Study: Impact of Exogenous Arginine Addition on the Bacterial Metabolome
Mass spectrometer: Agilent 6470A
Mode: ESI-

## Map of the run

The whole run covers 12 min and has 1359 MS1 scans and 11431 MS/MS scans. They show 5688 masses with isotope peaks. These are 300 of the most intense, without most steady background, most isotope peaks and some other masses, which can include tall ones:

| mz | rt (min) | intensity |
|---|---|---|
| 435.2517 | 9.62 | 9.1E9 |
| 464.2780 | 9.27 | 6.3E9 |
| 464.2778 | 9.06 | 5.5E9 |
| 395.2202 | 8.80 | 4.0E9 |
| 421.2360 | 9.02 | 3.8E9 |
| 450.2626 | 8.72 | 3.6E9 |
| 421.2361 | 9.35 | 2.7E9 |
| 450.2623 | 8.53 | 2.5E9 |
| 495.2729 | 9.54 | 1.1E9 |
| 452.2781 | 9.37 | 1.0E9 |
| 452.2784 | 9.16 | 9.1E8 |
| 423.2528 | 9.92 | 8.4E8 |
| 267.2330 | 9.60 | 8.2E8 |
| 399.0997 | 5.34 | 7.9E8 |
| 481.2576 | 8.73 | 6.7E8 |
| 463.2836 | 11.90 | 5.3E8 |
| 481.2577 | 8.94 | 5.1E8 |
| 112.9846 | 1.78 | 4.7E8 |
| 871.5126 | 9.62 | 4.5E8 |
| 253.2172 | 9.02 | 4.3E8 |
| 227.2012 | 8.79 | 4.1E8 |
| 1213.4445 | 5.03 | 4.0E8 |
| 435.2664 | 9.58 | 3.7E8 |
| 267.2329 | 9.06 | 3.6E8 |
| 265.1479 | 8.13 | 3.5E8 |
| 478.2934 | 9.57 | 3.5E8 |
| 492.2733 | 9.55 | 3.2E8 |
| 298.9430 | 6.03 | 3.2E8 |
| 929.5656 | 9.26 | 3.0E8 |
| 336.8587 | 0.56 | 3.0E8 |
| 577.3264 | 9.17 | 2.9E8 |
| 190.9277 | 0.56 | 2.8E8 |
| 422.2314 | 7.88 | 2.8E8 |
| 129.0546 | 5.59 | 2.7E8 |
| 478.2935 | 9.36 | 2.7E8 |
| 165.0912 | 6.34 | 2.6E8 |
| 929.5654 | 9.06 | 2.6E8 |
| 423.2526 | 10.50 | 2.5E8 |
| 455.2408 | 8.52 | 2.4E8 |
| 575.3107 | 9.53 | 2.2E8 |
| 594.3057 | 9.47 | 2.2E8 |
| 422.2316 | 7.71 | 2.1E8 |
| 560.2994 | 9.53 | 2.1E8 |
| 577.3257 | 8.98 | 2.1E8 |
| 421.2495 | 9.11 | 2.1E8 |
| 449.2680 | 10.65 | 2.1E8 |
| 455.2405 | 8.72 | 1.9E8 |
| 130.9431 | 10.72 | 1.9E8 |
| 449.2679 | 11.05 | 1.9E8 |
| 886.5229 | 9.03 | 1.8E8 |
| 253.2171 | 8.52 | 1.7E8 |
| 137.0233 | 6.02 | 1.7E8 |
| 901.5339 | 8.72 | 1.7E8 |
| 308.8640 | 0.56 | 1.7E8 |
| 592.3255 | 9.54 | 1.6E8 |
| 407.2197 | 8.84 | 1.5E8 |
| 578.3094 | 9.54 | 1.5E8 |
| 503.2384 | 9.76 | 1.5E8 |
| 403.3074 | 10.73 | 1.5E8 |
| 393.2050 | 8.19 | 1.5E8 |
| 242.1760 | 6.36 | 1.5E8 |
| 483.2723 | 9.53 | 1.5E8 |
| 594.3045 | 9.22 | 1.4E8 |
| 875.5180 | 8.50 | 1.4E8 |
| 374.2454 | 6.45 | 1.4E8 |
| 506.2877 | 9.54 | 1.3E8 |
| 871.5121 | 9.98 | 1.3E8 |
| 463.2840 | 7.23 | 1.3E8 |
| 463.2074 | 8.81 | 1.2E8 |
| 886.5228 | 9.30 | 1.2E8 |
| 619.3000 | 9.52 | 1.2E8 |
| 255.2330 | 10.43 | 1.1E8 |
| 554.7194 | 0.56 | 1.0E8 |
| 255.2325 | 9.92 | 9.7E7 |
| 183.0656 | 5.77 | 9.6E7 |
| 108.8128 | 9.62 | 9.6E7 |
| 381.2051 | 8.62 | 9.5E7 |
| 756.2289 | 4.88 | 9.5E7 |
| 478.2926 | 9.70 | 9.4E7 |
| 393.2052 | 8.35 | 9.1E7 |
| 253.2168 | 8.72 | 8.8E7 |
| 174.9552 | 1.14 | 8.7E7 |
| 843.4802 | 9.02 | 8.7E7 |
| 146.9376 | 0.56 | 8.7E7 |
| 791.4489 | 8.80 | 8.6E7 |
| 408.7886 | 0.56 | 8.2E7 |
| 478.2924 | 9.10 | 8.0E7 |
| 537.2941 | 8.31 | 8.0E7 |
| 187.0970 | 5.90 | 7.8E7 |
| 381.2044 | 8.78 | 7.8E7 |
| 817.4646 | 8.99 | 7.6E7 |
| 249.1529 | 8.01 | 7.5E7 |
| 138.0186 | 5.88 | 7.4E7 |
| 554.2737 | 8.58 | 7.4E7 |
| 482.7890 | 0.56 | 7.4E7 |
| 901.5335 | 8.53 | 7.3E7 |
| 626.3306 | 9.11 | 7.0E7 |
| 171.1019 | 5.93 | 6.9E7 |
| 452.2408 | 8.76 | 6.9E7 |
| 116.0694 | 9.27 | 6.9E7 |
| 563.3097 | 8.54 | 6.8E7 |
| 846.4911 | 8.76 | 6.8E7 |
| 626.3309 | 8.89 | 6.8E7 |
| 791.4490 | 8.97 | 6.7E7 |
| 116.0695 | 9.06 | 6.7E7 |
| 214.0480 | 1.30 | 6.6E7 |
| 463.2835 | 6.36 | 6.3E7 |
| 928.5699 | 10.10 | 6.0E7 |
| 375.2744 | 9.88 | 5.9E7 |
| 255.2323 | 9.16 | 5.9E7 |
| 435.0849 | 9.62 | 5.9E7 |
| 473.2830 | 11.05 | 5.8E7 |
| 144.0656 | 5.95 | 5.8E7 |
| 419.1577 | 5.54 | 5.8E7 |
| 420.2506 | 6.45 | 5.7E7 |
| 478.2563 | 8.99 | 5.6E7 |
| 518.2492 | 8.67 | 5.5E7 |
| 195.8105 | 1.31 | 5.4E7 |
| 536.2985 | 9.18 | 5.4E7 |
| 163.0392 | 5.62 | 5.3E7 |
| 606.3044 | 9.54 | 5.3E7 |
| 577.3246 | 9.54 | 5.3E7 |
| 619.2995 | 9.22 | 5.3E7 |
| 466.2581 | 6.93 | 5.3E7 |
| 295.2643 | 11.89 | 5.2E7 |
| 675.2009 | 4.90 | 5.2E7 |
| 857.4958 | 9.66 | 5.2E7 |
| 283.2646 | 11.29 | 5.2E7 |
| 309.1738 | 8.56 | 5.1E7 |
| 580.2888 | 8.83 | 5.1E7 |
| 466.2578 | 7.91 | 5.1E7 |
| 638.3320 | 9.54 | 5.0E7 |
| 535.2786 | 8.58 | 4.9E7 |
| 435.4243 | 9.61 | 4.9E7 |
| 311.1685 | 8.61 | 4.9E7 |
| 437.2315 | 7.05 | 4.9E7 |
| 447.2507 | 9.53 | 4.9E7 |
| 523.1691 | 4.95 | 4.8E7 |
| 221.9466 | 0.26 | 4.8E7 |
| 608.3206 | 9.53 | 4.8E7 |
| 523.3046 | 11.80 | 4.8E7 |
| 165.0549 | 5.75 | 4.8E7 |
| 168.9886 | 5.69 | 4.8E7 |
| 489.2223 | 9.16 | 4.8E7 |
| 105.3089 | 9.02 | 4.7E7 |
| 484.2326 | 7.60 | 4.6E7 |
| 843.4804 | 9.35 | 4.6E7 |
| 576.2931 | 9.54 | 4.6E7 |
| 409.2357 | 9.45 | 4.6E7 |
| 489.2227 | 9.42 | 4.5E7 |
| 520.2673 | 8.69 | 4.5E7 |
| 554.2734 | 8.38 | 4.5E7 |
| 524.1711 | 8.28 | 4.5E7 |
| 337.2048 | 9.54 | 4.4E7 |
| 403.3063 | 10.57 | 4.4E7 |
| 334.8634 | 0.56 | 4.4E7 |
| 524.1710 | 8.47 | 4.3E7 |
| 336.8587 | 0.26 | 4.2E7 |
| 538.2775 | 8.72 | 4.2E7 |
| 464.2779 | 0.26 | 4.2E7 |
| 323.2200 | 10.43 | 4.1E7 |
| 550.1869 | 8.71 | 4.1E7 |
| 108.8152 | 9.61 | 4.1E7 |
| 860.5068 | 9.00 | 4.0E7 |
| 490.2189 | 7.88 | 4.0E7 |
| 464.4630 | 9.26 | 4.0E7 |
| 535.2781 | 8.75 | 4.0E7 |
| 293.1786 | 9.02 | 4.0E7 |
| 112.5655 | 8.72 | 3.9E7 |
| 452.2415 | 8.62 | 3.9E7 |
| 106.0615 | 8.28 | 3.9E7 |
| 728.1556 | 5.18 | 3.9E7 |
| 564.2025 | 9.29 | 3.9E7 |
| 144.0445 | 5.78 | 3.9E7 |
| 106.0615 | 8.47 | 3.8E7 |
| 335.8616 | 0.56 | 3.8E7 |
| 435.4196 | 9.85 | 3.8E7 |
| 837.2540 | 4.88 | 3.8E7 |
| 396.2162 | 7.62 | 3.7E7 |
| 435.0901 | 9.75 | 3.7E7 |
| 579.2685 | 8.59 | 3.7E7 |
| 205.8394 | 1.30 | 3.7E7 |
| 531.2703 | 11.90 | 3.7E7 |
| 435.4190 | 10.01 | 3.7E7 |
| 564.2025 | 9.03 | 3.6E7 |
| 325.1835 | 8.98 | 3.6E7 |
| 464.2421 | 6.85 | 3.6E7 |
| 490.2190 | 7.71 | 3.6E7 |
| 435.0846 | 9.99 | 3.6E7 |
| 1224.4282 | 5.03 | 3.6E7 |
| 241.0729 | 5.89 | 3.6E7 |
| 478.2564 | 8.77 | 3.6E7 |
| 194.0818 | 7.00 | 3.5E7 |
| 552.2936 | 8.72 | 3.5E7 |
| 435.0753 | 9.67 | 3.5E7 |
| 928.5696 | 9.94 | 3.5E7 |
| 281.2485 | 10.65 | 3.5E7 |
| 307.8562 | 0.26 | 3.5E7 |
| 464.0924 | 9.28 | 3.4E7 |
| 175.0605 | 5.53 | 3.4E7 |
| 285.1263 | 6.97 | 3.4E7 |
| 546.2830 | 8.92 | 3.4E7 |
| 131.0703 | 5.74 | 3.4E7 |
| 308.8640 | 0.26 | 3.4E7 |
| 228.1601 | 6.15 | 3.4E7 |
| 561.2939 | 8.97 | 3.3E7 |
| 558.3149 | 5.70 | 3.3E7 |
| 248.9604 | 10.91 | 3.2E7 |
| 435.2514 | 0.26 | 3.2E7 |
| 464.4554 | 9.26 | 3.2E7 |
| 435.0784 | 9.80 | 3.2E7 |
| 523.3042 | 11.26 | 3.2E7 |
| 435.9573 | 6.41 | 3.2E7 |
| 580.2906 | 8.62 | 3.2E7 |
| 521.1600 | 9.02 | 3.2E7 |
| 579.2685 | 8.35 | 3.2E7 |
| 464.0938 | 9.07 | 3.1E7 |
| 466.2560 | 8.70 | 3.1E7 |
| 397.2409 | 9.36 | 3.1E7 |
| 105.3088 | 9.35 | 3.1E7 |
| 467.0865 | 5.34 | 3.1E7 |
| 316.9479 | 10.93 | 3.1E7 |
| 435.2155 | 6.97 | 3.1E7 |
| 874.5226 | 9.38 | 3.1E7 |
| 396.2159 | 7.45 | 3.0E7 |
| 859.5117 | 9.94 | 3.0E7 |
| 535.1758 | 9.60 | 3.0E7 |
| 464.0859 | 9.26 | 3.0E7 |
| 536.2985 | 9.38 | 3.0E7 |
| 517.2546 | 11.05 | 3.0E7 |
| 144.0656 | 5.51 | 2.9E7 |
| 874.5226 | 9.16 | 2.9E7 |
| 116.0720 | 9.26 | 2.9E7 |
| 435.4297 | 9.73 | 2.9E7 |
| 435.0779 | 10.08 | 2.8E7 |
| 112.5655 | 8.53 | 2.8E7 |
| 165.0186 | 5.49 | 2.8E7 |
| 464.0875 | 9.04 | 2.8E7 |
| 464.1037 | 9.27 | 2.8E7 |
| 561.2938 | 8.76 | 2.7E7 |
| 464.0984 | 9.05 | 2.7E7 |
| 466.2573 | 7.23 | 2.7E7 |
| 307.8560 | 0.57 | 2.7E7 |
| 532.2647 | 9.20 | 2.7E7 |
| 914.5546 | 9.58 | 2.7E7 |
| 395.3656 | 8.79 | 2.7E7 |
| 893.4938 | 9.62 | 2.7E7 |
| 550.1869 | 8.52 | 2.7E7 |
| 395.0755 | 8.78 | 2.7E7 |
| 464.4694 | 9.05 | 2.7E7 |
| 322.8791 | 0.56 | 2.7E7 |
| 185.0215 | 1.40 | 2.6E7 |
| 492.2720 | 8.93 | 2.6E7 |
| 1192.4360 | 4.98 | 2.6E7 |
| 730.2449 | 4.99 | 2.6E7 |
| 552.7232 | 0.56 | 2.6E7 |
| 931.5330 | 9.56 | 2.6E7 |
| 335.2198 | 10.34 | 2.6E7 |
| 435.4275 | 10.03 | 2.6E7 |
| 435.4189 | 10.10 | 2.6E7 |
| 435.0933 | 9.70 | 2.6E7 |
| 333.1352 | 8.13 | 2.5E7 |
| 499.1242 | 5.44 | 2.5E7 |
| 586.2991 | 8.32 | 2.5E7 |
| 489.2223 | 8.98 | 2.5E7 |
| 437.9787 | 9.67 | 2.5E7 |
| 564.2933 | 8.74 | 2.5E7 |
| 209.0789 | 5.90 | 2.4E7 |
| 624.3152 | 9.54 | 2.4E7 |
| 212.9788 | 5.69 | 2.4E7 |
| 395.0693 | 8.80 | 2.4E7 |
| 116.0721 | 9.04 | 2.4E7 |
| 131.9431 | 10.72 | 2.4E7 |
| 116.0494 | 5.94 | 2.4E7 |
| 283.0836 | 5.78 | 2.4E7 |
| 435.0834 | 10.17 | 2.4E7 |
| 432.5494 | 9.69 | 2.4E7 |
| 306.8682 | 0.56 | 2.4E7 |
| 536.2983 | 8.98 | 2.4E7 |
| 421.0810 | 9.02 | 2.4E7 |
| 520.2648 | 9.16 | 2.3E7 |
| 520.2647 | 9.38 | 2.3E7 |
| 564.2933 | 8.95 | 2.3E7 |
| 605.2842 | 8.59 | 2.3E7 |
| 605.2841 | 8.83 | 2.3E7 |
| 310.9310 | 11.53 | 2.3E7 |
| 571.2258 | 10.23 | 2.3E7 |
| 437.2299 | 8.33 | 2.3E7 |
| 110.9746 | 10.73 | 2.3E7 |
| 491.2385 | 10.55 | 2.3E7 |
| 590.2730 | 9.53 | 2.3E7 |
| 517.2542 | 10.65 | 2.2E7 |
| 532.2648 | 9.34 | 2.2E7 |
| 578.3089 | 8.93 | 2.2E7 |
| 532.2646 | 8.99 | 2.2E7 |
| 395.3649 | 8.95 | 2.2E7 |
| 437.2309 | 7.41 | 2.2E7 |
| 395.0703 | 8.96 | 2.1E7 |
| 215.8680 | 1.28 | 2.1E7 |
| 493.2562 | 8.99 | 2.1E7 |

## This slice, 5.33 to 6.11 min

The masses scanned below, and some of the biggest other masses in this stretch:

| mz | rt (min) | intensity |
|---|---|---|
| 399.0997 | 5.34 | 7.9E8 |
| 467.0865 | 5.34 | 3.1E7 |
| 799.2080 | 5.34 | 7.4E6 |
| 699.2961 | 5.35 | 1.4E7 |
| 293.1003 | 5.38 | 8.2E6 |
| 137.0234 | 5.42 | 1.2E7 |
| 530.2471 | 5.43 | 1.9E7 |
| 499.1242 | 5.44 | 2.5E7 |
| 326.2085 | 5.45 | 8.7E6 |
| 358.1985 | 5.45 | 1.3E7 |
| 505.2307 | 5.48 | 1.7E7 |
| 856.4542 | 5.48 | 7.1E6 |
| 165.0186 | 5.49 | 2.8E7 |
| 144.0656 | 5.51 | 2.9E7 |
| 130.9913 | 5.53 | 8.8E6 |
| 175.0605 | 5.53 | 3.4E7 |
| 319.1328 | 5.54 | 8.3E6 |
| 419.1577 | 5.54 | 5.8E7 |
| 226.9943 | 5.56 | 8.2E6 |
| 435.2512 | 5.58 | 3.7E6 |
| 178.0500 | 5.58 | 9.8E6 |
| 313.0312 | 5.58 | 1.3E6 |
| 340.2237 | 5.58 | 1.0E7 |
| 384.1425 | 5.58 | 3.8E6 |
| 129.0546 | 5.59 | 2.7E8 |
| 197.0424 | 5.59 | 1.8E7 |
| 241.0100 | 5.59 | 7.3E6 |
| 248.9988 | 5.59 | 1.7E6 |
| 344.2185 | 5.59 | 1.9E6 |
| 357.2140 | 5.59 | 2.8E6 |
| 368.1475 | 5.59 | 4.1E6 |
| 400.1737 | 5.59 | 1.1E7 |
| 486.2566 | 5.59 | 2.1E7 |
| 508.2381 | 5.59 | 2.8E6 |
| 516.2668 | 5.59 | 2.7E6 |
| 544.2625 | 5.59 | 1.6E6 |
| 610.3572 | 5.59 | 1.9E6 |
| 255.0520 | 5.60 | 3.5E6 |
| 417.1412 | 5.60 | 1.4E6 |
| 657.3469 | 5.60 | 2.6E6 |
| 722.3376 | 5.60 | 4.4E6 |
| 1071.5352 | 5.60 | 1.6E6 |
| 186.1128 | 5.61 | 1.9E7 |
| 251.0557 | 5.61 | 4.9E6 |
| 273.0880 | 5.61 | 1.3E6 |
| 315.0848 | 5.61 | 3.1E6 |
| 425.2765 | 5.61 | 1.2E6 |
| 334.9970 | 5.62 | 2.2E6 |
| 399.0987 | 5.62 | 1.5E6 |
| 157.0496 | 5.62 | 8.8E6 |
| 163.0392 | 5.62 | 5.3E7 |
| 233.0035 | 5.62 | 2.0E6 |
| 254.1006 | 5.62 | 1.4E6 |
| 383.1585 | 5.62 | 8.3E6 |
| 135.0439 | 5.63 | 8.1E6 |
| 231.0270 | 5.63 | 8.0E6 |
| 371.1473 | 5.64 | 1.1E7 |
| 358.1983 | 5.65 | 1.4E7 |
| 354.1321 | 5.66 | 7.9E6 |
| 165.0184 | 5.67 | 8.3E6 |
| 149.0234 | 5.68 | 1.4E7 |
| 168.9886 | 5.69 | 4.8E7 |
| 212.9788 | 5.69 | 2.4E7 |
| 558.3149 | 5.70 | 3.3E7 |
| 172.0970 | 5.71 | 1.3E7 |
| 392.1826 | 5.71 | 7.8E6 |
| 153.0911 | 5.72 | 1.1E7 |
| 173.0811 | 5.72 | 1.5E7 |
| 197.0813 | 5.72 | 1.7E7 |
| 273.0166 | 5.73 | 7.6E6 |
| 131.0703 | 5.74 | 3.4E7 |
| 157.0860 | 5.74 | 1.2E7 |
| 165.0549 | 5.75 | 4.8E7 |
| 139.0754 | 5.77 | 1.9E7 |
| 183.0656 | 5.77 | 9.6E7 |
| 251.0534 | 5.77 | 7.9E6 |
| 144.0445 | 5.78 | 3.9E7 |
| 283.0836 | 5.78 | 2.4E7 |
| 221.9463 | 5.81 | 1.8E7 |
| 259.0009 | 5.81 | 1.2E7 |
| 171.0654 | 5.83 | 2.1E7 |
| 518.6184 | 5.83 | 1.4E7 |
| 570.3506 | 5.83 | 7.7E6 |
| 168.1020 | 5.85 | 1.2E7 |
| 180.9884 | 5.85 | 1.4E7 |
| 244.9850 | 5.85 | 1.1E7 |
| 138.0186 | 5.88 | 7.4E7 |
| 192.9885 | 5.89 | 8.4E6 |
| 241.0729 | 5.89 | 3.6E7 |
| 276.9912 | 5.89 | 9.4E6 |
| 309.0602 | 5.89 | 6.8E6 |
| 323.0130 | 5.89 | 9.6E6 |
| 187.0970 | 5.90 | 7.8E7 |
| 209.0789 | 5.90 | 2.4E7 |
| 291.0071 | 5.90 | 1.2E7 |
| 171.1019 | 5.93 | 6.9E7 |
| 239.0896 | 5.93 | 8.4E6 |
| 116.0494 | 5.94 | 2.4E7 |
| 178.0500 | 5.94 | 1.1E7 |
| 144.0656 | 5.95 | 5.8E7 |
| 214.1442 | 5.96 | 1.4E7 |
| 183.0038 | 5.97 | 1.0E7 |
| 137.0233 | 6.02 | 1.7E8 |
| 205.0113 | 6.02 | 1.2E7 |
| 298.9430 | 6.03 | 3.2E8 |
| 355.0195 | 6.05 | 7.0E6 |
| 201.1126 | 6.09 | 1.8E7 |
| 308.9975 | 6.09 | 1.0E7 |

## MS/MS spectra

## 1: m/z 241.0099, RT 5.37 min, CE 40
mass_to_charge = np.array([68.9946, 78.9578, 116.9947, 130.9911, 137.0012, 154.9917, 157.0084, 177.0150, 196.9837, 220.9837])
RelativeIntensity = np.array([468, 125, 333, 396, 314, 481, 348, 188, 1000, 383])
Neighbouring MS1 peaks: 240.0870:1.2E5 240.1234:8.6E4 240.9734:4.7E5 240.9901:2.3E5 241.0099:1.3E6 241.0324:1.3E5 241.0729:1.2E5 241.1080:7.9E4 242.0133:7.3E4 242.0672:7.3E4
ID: Precursor loses C6H10O5 to 78.9578. No formula scored well. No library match.

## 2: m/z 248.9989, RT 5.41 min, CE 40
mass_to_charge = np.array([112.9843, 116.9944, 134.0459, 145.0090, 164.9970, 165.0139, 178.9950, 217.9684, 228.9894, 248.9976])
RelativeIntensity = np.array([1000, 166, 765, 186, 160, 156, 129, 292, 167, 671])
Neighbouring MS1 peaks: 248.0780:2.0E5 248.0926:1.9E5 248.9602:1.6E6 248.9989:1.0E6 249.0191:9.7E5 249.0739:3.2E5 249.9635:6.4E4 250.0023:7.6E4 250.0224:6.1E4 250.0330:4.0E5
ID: Tentative composition C7H3F6O3-. The spectrum may be mixed.
Annotated peaks:
  248.9976: precursor
  178.9950: C6H2F3O3- (loss of CHF3)
  165.0139: C4H3F6- (loss of C3O3)
  164.9970: C3H2F5O2- (loss of C4HFO)
  116.9944: C5F3-
  112.9843: C2F3O2-

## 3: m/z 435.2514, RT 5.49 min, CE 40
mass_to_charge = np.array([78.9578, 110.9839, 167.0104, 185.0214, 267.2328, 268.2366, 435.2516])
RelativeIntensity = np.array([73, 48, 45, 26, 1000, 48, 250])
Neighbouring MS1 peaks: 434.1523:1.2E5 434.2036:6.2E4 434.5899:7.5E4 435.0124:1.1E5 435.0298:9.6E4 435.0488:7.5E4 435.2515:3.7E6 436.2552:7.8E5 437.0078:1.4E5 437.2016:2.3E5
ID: Lipid LPA 18:1 (C21H41O7P, [M-H]-); chains and positions are not fixed.
Annotated peaks:
  435.2516: precursor
  267.2328: C17H31O2-
  167.0104: C4H8O5P-
  110.9839: CH4O4P-
  78.9578: O3P-

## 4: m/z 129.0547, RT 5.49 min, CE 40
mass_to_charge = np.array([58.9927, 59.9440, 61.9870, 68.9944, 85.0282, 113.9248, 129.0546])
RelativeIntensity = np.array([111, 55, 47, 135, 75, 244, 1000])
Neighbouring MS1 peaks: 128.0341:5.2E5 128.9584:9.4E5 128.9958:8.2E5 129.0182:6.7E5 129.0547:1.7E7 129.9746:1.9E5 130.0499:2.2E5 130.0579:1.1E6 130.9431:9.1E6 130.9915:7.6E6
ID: Tentative composition C6H9O3-. Another ion of the same compound would help confirm this.

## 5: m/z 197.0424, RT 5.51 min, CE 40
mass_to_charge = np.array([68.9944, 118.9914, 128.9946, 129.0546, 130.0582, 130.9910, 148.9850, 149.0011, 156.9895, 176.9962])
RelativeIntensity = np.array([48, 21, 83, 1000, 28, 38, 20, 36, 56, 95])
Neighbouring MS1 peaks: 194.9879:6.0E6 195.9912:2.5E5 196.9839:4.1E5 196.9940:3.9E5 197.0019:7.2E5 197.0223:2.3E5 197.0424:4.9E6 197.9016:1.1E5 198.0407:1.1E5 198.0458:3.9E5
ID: Composition C7H10NaO5-; not identified further. Another ion of the same compound would help confirm this.
Annotated peaks:
  129.0546: C6H9O3- (loss of CHNaO2)
  68.9944: CH2NaO2-

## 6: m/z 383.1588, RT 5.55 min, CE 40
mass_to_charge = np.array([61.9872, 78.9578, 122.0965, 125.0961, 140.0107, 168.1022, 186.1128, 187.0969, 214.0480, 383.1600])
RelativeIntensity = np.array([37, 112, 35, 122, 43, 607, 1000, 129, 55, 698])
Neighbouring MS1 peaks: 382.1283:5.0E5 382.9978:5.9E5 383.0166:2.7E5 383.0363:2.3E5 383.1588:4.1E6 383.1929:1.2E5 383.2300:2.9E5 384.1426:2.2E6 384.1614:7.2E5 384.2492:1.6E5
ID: Formula candidates: C14H28N2O8P-, score 0.09. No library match.

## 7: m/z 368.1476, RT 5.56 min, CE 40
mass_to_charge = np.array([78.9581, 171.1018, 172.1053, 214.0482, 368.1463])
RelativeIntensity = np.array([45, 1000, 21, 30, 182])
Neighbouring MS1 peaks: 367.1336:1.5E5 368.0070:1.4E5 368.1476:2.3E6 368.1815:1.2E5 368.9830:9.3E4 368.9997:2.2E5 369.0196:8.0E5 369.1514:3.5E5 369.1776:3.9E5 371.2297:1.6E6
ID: Likely formula C14H28NO8P ([M-H]-, ion C14H27NO8P-).
Annotated peaks:
  368.1463: precursor
  171.1018: C9H15O3-
  78.9581: O3P-

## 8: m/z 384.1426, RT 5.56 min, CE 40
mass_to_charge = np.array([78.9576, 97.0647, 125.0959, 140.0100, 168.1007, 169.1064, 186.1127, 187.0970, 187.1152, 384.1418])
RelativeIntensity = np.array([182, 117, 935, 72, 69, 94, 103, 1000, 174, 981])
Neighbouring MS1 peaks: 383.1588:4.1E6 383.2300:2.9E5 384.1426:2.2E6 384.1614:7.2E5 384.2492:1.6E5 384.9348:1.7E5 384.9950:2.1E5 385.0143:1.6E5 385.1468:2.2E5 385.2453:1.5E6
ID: Tentatively the lipid LPE 9:1;O2 (C14H28NO9P, [M-H]-).
Annotated peaks:
  384.1418: precursor
  187.0970: C9H15O4-
  186.1127: C9H16NO3-
  140.0100: C2H7NO4P-
  125.0959: C8H13O-
  97.0647: C6H9O-
  78.9576: O3P-

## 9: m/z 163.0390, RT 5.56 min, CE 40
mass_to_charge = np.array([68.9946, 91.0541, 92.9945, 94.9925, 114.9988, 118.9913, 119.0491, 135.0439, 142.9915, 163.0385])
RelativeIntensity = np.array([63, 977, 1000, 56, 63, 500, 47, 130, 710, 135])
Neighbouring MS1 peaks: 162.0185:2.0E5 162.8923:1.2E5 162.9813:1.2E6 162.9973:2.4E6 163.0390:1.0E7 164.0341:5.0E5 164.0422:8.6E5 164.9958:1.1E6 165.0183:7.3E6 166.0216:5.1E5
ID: Likely formula C9H8O3 ([M-H]-, ion C9H7O3-). Some main peaks are unassigned, so the spectrum may be mixed.

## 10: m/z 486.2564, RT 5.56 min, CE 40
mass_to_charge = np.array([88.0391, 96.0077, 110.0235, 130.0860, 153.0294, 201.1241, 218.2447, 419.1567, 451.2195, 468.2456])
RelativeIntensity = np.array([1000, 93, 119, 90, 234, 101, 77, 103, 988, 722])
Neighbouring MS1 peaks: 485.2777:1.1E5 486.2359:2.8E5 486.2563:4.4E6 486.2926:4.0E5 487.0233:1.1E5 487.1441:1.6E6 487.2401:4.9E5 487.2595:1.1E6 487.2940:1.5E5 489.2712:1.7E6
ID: Likely formula C21H37N5O8 ([M-H]-, ion C21H36N5O8-).
Annotated peaks:
  468.2456: C21H34N5O7- (loss of H2O)
  451.2195: C21H31N4O7- (loss of H2O + NH3)
  201.1241: C9H17N2O3-
  153.0294: C6H5N2O3-
  130.0860: C6H12NO2-
  110.0235: C5H4NO2-
  96.0077: C4H2NO2-
  88.0391: C3H6NO2-

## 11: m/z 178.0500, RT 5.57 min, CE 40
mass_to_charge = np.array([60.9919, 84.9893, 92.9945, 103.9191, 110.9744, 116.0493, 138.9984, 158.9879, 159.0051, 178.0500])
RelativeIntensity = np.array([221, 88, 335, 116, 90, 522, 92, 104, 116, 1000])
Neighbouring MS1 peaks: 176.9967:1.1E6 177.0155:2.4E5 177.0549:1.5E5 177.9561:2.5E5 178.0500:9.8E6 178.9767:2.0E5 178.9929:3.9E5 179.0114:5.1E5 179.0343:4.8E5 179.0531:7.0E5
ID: No formula scored well. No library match.

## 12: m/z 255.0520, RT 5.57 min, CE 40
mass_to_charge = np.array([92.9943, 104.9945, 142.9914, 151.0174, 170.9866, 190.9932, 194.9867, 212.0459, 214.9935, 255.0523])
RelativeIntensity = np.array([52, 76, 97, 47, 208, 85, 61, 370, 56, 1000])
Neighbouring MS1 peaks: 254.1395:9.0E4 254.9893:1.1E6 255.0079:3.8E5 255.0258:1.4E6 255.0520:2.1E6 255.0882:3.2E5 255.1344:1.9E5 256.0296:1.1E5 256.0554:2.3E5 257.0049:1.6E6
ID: Likely formula C12H8N4O3 ([M-H]-, ion C12H7N4O3-). The spectrum may be mixed.

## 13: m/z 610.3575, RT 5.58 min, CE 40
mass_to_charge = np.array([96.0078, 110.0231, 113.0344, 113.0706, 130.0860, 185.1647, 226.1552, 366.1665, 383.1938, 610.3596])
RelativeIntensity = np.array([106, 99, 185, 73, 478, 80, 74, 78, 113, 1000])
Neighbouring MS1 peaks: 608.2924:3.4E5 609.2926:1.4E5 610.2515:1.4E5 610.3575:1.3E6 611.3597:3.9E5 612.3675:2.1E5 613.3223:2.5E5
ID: No formula scored well. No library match.

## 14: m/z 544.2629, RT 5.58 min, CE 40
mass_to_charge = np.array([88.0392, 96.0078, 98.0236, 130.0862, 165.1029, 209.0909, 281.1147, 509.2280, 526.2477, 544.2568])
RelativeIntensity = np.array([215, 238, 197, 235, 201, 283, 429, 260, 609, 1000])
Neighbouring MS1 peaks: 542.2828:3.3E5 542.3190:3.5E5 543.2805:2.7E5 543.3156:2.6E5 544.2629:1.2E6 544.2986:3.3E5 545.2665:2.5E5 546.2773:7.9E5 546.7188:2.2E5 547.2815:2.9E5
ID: Precursor loses H2O to 526.2477. No formula scored well. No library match.

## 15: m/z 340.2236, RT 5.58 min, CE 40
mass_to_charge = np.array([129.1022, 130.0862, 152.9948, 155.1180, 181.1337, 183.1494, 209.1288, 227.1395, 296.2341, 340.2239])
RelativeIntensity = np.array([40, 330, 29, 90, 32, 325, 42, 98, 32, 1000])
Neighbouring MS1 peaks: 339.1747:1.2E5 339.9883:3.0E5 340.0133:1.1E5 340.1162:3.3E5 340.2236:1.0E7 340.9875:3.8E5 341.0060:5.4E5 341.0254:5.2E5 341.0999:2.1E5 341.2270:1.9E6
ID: C17H31N3O4, seen as [M-H]-. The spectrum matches diprotin A, CC(CC)C(N)C(=O)N1CCCC1C(=O)NC(C(=O)O)C(C)CC (MSI level 2). Isomers are not excluded.
Annotated peaks:
  340.2239: precursor
  296.2341: C16H30N3O2- (loss of CO2)
  227.1395: C11H19N2O3-
  209.1288: C11H17N2O2-
  183.1494: C10H19N2O-
  155.1180: C8H15N2O-
  130.0862: C6H12NO2-
  129.1022: C6H13N2O-

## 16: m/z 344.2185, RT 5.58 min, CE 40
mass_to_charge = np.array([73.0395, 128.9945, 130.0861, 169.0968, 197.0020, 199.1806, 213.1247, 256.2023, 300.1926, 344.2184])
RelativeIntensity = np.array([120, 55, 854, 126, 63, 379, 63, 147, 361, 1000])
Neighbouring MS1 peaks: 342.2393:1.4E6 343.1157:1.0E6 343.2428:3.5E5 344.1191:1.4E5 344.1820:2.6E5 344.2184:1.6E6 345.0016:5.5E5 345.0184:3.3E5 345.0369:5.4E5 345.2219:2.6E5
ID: Likely formula C16H31N3O5 ([M-H]-, ion C16H30N3O5-).
Chance of each structure for C16H31N3O5 [M-H]-:
  Thr-Leu-Leu, CC(C)CC(NC(=O)C(CC(C)C)NC(=O)C(N)C(C)O)C(=O)O (5%)
  Thr-Leu-Ile, CCC(C)C(NC(=O)C(CC(C)C)NC(=O)C(N)C(C)O)C(=O)O (5%)
  Thr-Ile-Leu, CCC(C)C(NC(=O)C(N)C(C)O)C(=O)NC(CC(C)C)C(=O)O (4%)
  none of these (86%)
Annotated peaks:
  344.2184: precursor
  256.2023: C13H26N3O2- (loss of C3H4O3)
  199.1806: C11H23N2O-
  169.0968: C8H13N2O2-
  130.0861: C6H12NO2-
  73.0395: C2H5N2O-

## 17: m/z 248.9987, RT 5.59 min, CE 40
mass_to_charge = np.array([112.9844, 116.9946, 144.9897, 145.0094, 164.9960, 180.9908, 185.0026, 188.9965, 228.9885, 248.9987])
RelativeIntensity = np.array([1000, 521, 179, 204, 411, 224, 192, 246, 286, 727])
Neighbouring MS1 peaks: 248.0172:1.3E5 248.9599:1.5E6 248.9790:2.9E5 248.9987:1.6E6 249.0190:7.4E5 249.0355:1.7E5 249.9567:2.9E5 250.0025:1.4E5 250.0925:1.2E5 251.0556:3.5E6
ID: Tentative composition C7H3F6O3-. This scan alone may not settle the call. The spectrum may be mixed.
Annotated peaks:
  248.9987: precursor
  188.9965: C5H2F5O2- (loss of C2HFO)
  116.9946: C5F3-
  112.9844: C2F3O2-

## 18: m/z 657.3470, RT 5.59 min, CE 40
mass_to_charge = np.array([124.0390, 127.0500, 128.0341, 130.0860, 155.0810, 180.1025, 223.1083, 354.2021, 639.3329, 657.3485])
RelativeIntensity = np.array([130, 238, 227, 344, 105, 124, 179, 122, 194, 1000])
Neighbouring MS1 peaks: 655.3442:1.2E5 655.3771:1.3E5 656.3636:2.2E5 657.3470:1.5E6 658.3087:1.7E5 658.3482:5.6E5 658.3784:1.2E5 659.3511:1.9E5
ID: Precursor loses H2O to 639.3329. Formula candidates: C34H49N4O9-, score 0.18; C38H49N4O4S-, score 0.16. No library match.

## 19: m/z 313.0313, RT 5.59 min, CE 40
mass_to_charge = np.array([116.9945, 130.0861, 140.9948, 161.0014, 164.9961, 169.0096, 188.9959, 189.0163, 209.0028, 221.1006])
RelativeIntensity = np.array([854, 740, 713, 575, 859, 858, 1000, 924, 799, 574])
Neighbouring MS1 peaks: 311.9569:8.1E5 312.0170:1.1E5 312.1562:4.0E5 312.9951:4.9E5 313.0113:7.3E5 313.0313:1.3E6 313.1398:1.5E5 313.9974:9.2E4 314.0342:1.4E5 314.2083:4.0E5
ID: Tentative composition C9H8F7O4-. Another ion of the same compound would help confirm this. The spectrum may be mixed.
Annotated peaks:
  189.0163: C5H5F4O3-
  116.9945: C5F3-

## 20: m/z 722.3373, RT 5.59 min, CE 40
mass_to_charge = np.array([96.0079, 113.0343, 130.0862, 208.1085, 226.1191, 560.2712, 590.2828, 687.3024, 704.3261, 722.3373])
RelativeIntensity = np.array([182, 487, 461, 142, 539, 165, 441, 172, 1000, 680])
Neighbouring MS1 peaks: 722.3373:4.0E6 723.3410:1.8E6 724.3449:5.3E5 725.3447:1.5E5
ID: Ion C38H46F2N5O7-; neutral C38H47F2N5O7, RDBE 17; structure open.
Annotated peaks:
  722.3373: precursor
  704.3261: C38H44F2N5O6- (loss of H2O)
  130.0862: C6H12NO2-
  113.0343: C4H5N2O2-
  96.0079: C4H2NO2-

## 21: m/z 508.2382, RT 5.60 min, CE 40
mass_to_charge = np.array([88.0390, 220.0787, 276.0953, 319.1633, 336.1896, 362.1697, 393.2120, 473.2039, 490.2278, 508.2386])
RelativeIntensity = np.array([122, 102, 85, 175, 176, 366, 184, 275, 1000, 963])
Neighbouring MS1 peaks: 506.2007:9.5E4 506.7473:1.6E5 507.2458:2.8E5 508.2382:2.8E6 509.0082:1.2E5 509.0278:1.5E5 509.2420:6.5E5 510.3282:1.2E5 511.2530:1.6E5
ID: Appears at about the same time as scan 10, and the two masses fit one molecule, C21H37N5O8, as [M-H]- there and [M+Na-2H]- here. So this ion is probably C21H35N5NaO8-.
Annotated peaks:
  508.2386: precursor
  490.2278: C21H33N5NaO7- (loss of H2O)
  393.2120: C19H29N4O5-
  276.0953: C11H15N3NaO4-
  88.0390: C3H6NO2-

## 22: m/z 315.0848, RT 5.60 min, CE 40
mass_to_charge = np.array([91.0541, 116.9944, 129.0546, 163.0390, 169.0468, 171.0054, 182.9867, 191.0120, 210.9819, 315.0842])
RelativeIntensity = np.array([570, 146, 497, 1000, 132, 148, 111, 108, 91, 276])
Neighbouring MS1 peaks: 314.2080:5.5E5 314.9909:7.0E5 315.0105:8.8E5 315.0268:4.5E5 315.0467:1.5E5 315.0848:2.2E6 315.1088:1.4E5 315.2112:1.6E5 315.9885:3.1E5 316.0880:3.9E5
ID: Tentative composition C15H14F3O4-. The spectrum may be mixed.
Annotated peaks:
  315.0842: precursor
  171.0054: C8H2F3O-
  163.0390: C9H7O3-
  129.0546: C6H9O3-
  116.9944: C5F3-
  91.0541: C7H7-

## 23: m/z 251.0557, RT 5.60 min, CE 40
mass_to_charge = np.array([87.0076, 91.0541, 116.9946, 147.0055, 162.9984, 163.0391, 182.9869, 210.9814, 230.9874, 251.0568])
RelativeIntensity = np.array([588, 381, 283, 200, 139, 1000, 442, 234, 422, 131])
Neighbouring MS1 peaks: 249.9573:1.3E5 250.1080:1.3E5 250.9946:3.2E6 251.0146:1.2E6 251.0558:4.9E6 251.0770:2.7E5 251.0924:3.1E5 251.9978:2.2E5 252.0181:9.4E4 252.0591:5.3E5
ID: Likely formula C12H12O6 ([M-H]-, ion C12H11O6-).
Annotated peaks:
  251.0568: precursor
  163.0391: C9H7O3- (loss of C3H4O3)
  91.0541: C7H7-
  87.0076: C3H3O3-

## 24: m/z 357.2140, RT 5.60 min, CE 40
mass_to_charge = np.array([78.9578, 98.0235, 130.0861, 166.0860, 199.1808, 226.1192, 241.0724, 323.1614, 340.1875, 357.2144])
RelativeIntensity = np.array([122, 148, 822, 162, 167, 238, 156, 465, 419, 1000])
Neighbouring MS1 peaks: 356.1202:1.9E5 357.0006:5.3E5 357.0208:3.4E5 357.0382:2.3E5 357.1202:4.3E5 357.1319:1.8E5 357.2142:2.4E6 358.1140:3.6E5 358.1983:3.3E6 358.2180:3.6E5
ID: Composition C16H29N4O5-; not identified further.
Annotated peaks:
  357.2144: precursor
  340.1875: C16H26N3O5- (loss of NH3)
  226.1192: C10H16N3O3-
  199.1808: C11H23N2O-
  166.0860: C9H12NO2-
  130.0861: C6H12NO2-
  98.0235: C4H4NO2-

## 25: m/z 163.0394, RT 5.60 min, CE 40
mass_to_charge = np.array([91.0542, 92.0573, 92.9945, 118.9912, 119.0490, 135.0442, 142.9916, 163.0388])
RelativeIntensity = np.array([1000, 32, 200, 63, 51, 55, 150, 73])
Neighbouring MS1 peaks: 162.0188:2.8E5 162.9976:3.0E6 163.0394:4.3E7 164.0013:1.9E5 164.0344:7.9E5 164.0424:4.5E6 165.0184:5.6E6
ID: Likely formula C9H8O3 ([M-H]-, ion C9H7O3-).
Chance of each structure for C9H8O3 [M-H]-:
  Phenylpyruvic acid, O=C(O)C(=O)Cc1ccccc1 (14%)
  3-ethenyl-4-[(Z)-prop-1-enyl]furan-2,5-dione, C=CC1=C(C=CC)C(=O)OC1=O (3%)
  none of these (83%)
Annotated peaks:
  163.0388: precursor
  135.0442: C8H7O2- (loss of CO)
  119.0490: C8H7O- (loss of CO2)
  91.0542: C7H7- (loss of C2O3)

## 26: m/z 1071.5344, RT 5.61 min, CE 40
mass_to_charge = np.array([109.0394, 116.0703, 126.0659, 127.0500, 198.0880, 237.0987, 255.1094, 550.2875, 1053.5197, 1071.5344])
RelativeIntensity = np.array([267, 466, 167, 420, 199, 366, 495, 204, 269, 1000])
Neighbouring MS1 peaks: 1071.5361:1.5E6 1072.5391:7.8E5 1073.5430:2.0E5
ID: Precursor loses H2O to 1053.5197. No formula scored well. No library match.

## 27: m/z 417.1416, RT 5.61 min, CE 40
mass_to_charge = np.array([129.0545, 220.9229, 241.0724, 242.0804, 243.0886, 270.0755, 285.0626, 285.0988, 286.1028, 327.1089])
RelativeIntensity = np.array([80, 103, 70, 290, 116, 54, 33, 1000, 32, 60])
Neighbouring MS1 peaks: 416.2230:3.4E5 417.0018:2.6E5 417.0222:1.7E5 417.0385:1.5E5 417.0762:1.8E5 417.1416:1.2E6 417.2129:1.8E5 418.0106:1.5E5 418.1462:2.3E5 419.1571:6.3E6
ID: Precursor loses C5H8O4 to 285.0988. Formula candidates: C17H26N2O8P-, score 0.27. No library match.

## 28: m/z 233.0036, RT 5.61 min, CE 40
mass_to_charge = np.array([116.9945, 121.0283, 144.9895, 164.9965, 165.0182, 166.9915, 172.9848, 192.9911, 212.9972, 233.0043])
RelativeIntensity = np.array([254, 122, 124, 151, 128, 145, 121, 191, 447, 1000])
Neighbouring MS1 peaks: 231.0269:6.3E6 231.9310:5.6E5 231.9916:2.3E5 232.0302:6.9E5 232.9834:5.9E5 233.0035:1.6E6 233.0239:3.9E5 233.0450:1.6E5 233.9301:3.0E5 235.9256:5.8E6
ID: Tentative composition C7H3F6O2-. Another ion of the same compound would help confirm this.
Annotated peaks:
  233.0043: precursor
  212.9972: C7H2F5O2- (loss of HF)
  166.9915: C6F5- (loss of CH3FO2)
  116.9945: C5F3-

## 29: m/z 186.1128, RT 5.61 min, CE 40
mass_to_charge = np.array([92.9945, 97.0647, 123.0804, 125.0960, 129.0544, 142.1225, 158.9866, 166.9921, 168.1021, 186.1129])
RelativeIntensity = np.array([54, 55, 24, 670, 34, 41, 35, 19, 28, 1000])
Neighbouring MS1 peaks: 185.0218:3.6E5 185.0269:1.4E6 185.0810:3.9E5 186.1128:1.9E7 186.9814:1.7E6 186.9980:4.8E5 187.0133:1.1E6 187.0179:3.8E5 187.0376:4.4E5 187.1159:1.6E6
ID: Composition C9H16NO3-; not identified further.
Annotated peaks:
  186.1129: precursor
  168.1021: C9H14NO2- (loss of H2O)
  142.1225: C8H16NO- (loss of CO2)
  129.0544: C6H9O3- (loss of C3H7N)
  125.0960: C8H13O- (loss of CH3NO2)
  97.0647: C6H9O- (loss of C3H7NO2)

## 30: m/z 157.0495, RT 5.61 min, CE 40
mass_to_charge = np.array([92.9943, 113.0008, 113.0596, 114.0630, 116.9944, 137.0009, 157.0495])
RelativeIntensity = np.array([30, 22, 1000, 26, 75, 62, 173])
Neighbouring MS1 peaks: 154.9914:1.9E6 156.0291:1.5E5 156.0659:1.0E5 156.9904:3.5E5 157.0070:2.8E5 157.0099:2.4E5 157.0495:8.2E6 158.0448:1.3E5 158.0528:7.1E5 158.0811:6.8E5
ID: Likely formula C7H10O4 ([M-H]-, ion C7H9O4-).
Annotated peaks:
  157.0495: precursor
  113.0596: C6H9O2- (loss of CO2)

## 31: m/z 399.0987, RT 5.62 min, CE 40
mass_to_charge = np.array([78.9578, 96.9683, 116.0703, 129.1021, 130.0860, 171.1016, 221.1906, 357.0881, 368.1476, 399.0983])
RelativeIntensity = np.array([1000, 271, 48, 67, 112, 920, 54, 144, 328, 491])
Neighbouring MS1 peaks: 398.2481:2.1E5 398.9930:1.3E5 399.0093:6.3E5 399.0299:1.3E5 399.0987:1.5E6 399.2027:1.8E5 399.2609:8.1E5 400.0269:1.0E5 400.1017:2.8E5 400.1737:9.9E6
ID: Likely formula C13H25N2O8PS ([M-H]-, ion C13H24N2O8PS-). This scan alone may not settle the call. The spectrum may be mixed.
Chance of each structure for C13H25N2O8PS [M-H]-:
  S-acetylphosphopantotheine, CC(=O)SCCNC(=O)CCNC(=O)C(O)C(C)(C)COP(=O)(O)O (41%)
  none of these (59%)
Annotated peaks:
  399.0983: precursor
  357.0881: C11H22N2O7PS- (loss of C2H2O)
  171.1016: C9H15O3-
  130.0860: C6H12NO2-
  129.1021: C6H13N2O-
  116.0703: C5H10NO2-
  96.9683: H2O4P-
  78.9578: O3P-

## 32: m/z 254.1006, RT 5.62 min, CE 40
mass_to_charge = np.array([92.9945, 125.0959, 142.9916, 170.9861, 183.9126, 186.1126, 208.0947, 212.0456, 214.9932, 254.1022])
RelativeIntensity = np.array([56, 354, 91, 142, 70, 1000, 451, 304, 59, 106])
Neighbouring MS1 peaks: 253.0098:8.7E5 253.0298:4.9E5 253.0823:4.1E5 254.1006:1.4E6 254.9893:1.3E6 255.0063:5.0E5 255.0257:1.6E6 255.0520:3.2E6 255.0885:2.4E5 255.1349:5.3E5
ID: Tentative composition C10H17NNaO5-. Another ion of the same compound would help confirm this.
Annotated peaks:
  254.1022: precursor
  208.0947: C9H15NNaO3- (loss of CH2O2)
  186.1126: C9H16NO3- (loss of CHNaO2)
  125.0959: C8H13O-
  92.9945: C3H2NaO2-

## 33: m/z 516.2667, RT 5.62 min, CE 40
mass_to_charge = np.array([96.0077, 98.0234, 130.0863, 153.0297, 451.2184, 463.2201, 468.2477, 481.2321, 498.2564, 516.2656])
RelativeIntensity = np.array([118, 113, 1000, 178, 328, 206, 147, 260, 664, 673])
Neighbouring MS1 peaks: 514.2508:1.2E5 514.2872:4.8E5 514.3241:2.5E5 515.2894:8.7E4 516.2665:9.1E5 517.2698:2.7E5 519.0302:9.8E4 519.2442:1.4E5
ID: Formula candidates: C28H36F2N3O4-, score 0.11. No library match.

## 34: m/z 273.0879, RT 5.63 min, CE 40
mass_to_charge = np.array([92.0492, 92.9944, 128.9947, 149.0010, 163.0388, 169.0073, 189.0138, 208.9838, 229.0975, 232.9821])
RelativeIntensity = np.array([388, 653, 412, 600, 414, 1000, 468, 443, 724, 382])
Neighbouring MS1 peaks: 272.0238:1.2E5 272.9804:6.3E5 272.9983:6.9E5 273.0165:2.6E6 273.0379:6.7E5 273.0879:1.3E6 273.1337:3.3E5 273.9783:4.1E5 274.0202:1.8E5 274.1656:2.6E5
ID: Precursor loses CO2 to 229.0975. No formula scored well. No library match. The spectrum may be mixed.

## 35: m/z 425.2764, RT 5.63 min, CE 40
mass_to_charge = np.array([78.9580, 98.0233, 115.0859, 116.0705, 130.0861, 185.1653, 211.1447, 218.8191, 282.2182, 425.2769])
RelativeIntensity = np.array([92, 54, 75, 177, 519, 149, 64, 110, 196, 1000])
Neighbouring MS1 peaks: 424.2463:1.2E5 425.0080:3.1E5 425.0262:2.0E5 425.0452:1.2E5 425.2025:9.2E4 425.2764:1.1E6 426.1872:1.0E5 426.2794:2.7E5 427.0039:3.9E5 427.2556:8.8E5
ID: Tentative composition C21H37N4O5-. Another ion of the same compound would help confirm this.
Annotated peaks:
  425.2769: precursor
  211.1447: C11H19N2O2-
  185.1653: C10H21N2O-
  130.0861: C6H12NO2-
  116.0705: C5H10NO2-
  115.0859: C5H11N2O-
  98.0233: C4H4NO2-

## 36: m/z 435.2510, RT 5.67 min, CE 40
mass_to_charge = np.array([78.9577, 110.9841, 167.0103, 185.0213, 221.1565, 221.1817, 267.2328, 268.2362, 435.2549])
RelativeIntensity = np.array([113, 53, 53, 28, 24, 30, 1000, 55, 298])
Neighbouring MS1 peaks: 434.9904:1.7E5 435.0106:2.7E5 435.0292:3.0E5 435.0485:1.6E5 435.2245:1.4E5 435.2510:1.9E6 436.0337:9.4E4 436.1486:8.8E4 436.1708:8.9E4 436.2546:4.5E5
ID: Lipid LPA 18:1 (C21H41O7P, [M-H]-); chains and positions are not fixed.
Annotated peaks:
  267.2328: C17H31O2-
  167.0103: C4H8O5P-
  110.9841: CH4O4P-
  78.9577: O3P-

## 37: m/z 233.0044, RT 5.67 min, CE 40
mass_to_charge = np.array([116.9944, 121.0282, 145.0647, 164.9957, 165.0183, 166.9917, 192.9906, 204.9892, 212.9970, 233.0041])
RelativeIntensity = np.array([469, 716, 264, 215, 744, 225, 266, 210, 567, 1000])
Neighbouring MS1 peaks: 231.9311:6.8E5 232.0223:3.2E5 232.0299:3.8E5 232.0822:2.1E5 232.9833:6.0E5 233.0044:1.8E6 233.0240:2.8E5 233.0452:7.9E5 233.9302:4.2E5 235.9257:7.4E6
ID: Tentative composition C7H3F6O2-. Another ion of the same compound would help confirm this. The spectrum may be mixed.

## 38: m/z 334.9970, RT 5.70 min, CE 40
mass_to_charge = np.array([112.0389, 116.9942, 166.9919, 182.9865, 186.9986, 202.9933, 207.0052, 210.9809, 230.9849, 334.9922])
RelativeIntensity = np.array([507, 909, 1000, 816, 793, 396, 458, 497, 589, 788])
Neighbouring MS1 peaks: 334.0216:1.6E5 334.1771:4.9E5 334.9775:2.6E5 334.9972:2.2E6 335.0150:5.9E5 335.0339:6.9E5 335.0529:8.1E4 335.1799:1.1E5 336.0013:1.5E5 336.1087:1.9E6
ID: Possibly a dimer of the ion at 166.9919. No formula scored well. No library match.

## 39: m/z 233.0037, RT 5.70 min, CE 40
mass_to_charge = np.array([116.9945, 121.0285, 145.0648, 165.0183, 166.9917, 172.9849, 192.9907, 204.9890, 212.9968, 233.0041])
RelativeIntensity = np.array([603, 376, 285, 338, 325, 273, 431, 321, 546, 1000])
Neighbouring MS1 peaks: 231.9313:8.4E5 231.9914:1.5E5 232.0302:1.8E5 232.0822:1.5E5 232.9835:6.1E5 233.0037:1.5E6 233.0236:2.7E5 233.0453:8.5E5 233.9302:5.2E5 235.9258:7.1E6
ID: Tentative composition C7H3F6O2-. Another ion of the same compound would help confirm this. The spectrum may be mixed.

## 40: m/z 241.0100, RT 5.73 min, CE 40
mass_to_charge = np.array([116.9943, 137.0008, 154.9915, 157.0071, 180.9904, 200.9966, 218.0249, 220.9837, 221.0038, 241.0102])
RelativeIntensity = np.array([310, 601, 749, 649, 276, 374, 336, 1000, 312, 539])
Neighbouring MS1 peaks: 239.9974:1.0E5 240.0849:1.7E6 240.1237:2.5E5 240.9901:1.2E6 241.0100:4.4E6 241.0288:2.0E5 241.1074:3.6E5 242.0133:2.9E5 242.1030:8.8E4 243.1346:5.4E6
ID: Composition C6H4F7O2-; not identified further.
Annotated peaks:
  241.0102: precursor
  221.0038: C6H3F6O2- (loss of HF)
  157.0071: C5H2F5- (loss of CH2F2O2)
  154.9915: C5F5-
  137.0008: C5HF4-
  116.9943: C5F3-

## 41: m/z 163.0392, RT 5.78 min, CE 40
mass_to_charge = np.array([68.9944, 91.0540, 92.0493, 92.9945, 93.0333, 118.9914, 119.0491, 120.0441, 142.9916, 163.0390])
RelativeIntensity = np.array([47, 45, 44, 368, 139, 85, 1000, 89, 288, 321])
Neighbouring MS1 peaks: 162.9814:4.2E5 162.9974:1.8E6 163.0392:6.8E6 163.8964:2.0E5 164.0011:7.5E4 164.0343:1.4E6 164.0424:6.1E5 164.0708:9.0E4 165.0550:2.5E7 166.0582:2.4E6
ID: Likely formula C9H8O3 ([M-H]-, ion C9H7O3-).
Chance of each structure for C9H8O3 [M-H]-:
  3-hydroxycinnamic acid, O=C(O)C=Cc1cccc(O)c1 (7%)
  4-Acetylbenzoic acid, CC(=O)c1ccc(C(=O)O)cc1 (5%)
  3-oxo-3-phenylpropionic acid, O=C(O)CC(=O)c1ccccc1 (5%)
  p-coumaric acid, O=C(O)C=Cc1ccc(O)cc1 (4%)
  none of these (79%)
Annotated peaks:
  163.0390: precursor
  119.0491: C8H7O- (loss of CO2)
  93.0333: C6H5O- (loss of C3H2O2)
  91.0540: C7H7- (loss of C2O3)

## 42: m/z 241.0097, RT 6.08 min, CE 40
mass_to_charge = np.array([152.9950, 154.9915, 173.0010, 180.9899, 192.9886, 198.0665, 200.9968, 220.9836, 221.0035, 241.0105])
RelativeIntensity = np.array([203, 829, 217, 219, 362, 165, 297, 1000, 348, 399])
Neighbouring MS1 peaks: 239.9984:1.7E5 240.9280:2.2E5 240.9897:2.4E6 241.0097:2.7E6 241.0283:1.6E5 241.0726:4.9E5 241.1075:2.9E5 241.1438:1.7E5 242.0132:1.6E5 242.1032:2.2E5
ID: Composition C6H4F7O2-; not identified further. The spectrum may be mixed.
Annotated peaks:
  241.0105: precursor
  221.0035: C6H3F6O2- (loss of HF)
  192.9886: C5F7- (loss of CH4O2)
  173.0010: C5H2F5O- (loss of CH2F2O)
  154.9915: C5F5-
  152.9950: C5HF4O-

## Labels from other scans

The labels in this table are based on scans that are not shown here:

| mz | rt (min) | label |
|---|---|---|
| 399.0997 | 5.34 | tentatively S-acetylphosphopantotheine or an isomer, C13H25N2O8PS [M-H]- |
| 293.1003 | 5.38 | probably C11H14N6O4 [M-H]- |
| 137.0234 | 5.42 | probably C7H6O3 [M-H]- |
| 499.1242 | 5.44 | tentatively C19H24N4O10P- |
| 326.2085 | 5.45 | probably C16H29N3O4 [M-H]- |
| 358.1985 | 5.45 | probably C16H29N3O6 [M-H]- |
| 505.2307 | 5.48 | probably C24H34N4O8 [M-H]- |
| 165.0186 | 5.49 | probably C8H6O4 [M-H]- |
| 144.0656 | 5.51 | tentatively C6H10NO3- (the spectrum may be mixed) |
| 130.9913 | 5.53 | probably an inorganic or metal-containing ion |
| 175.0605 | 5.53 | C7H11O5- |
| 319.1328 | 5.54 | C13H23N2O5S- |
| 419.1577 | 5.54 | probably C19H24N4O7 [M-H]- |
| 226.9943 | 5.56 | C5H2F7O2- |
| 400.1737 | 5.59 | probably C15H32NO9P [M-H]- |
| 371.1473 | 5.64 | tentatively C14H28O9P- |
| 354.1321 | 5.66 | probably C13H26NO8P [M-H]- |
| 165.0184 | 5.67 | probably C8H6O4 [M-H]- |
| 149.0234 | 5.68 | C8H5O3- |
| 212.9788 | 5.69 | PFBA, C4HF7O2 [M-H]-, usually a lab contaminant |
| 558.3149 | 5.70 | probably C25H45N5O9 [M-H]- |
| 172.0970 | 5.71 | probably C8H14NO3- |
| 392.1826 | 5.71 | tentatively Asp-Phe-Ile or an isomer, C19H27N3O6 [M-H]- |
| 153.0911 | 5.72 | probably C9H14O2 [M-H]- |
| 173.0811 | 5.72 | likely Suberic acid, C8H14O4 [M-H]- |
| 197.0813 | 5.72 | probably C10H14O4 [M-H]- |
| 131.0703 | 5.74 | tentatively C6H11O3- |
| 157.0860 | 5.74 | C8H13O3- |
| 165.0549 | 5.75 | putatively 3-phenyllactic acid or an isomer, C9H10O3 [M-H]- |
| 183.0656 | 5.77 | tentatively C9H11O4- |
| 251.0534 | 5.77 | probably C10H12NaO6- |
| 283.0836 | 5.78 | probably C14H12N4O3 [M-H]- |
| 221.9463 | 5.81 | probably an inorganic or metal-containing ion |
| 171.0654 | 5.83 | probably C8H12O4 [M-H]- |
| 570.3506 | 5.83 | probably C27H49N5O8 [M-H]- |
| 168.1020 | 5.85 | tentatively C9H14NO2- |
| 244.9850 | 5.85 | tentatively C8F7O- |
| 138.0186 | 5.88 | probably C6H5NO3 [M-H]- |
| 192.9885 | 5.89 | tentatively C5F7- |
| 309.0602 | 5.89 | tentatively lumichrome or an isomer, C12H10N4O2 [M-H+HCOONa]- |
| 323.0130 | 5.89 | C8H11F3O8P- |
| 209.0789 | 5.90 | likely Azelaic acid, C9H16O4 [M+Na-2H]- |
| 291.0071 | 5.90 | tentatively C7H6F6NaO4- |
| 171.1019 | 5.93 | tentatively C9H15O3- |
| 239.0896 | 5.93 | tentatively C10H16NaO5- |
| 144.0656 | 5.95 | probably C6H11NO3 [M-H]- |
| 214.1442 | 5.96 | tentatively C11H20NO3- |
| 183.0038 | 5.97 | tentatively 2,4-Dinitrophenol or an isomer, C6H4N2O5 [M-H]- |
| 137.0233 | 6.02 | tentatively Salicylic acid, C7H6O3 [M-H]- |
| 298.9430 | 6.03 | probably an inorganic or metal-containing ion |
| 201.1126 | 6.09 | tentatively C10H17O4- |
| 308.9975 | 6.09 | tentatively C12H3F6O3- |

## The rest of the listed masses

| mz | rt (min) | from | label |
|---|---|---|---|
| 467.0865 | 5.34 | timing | probably [M-H+HCOONa]- of the molecule that gives 399.0997 (tentatively S-acetylphosphopantotheine or an isomer) |
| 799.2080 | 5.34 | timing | probably [2M-H]- of the molecule that gives 399.0997 (tentatively S-acetylphosphopantotheine or an isomer) |
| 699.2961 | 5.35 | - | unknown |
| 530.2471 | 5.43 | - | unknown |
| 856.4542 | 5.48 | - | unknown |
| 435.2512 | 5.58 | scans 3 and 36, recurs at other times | LPA 18:1, C21H41O7P [M-H]- (perhaps background, or a peak's tail) |
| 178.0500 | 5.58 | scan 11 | unknown |
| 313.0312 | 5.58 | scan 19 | tentatively C9H8F7O4- (the spectrum may be mixed) |
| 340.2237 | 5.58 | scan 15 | putatively diprotin A or an isomer, C17H31N3O4 [M-H]- |
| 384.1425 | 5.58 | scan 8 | tentatively LPE 9:1;O2, C14H28NO9P [M-H]- |
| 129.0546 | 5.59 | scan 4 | tentatively C6H9O3- |
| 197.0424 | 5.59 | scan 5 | probably C7H10NaO5- |
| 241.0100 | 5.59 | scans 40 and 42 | C6H4F7O2- |
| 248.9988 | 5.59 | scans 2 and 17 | tentatively C7H3F6O3- (the spectrum may be mixed) |
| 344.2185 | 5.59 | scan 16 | probably C16H31N3O5 [M-H]- |
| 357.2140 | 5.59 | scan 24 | C16H29N4O5- |
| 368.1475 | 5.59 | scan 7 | probably C14H28NO8P [M-H]- |
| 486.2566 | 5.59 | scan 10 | probably C21H37N5O8 [M-H]- |
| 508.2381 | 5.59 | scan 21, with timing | probably [M+Na-2H]- of the molecule that gives 486.2566 (C21H37N5O8) |
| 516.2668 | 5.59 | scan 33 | unknown |
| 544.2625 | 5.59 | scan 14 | unknown |
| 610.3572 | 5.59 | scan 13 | unknown |
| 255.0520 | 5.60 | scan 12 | probably C12H8N4O3 [M-H]- (the spectrum may be mixed) |
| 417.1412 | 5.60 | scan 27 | unknown |
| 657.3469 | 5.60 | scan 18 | unknown |
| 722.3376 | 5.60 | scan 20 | C38H46F2N5O7- |
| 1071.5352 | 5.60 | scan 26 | unknown |
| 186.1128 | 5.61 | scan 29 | C9H16NO3- |
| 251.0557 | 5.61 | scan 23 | probably C12H12O6 [M-H]- |
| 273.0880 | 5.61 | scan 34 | unknown |
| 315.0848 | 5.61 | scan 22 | tentatively C15H14F3O4- (the spectrum may be mixed) |
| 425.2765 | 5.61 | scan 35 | tentatively C21H37N4O5- |
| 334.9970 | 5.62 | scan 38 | unknown |
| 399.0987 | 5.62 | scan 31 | probably C13H25N2O8PS [M-H]- (the spectrum may be mixed) |
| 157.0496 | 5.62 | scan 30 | probably C7H10O4 [M-H]- |
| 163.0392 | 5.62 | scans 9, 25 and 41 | probably C9H8O3 [M-H]- (the spectrum may be mixed) |
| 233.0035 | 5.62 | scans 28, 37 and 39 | tentatively C7H3F6O2- |
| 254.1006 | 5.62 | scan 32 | tentatively C10H17NNaO5- |
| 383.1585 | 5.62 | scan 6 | unknown |
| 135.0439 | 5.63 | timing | probably an in-source fragment of the molecule that gives 163.0392 (C9H8O3) |
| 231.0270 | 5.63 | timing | probably [M-H+HCOONa]- of the molecule that gives 163.0392 (C9H8O3) |
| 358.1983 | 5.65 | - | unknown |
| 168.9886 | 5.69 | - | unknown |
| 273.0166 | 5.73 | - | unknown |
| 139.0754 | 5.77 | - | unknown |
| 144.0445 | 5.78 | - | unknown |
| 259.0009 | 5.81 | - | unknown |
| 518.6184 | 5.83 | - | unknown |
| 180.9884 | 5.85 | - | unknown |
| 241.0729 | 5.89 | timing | probably [M-H]- of the molecule that gives 309.0602 (tentatively lumichrome or an isomer) |
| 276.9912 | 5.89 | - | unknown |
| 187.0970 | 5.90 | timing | probably [M-H]- of the molecule that gives 209.0789 (likely Azelaic acid) |
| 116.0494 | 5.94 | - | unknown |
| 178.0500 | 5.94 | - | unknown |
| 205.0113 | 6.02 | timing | probably [M-H+HCOONa]- of the molecule that gives 137.0233 (tentatively Salicylic acid) |
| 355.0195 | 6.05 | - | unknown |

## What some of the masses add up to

- At 5.34 min, 3 masses probably come from one molecule, tentatively S-acetylphosphopantotheine or an isomer (C13H25N2O8PS): 399.0997 [M-H]-, 467.0865 [M-H+HCOONa]- and 799.2080 [2M-H]-.
- At 5.59 min, 2 masses probably come from one molecule, C21H37N5O8: 486.2566 [M-H]- and 508.2381 [M+Na-2H]-.
- At 5.62 min, 3 masses probably come from one molecule, C9H8O3: 163.0392 [M-H]-, 231.0270 [M-H+HCOONa]- and 135.0439 fragment.
- At 5.89 min, 2 masses probably come from one molecule, tentatively lumichrome or an isomer (C12H10N4O2): 309.0602 [M-H+HCOONa]- and 241.0729 [M-H]-.
- At 5.90 min, 2 masses probably come from one molecule, likely Azelaic acid (C9H16O4): 209.0789 [M+Na-2H]- and 187.0970 [M-H]-.
- At 6.02 min, 2 masses probably come from one molecule, tentatively Salicylic acid (C7H6O3): 137.0233 [M-H]- and 205.0113 [M-H+HCOONa]-.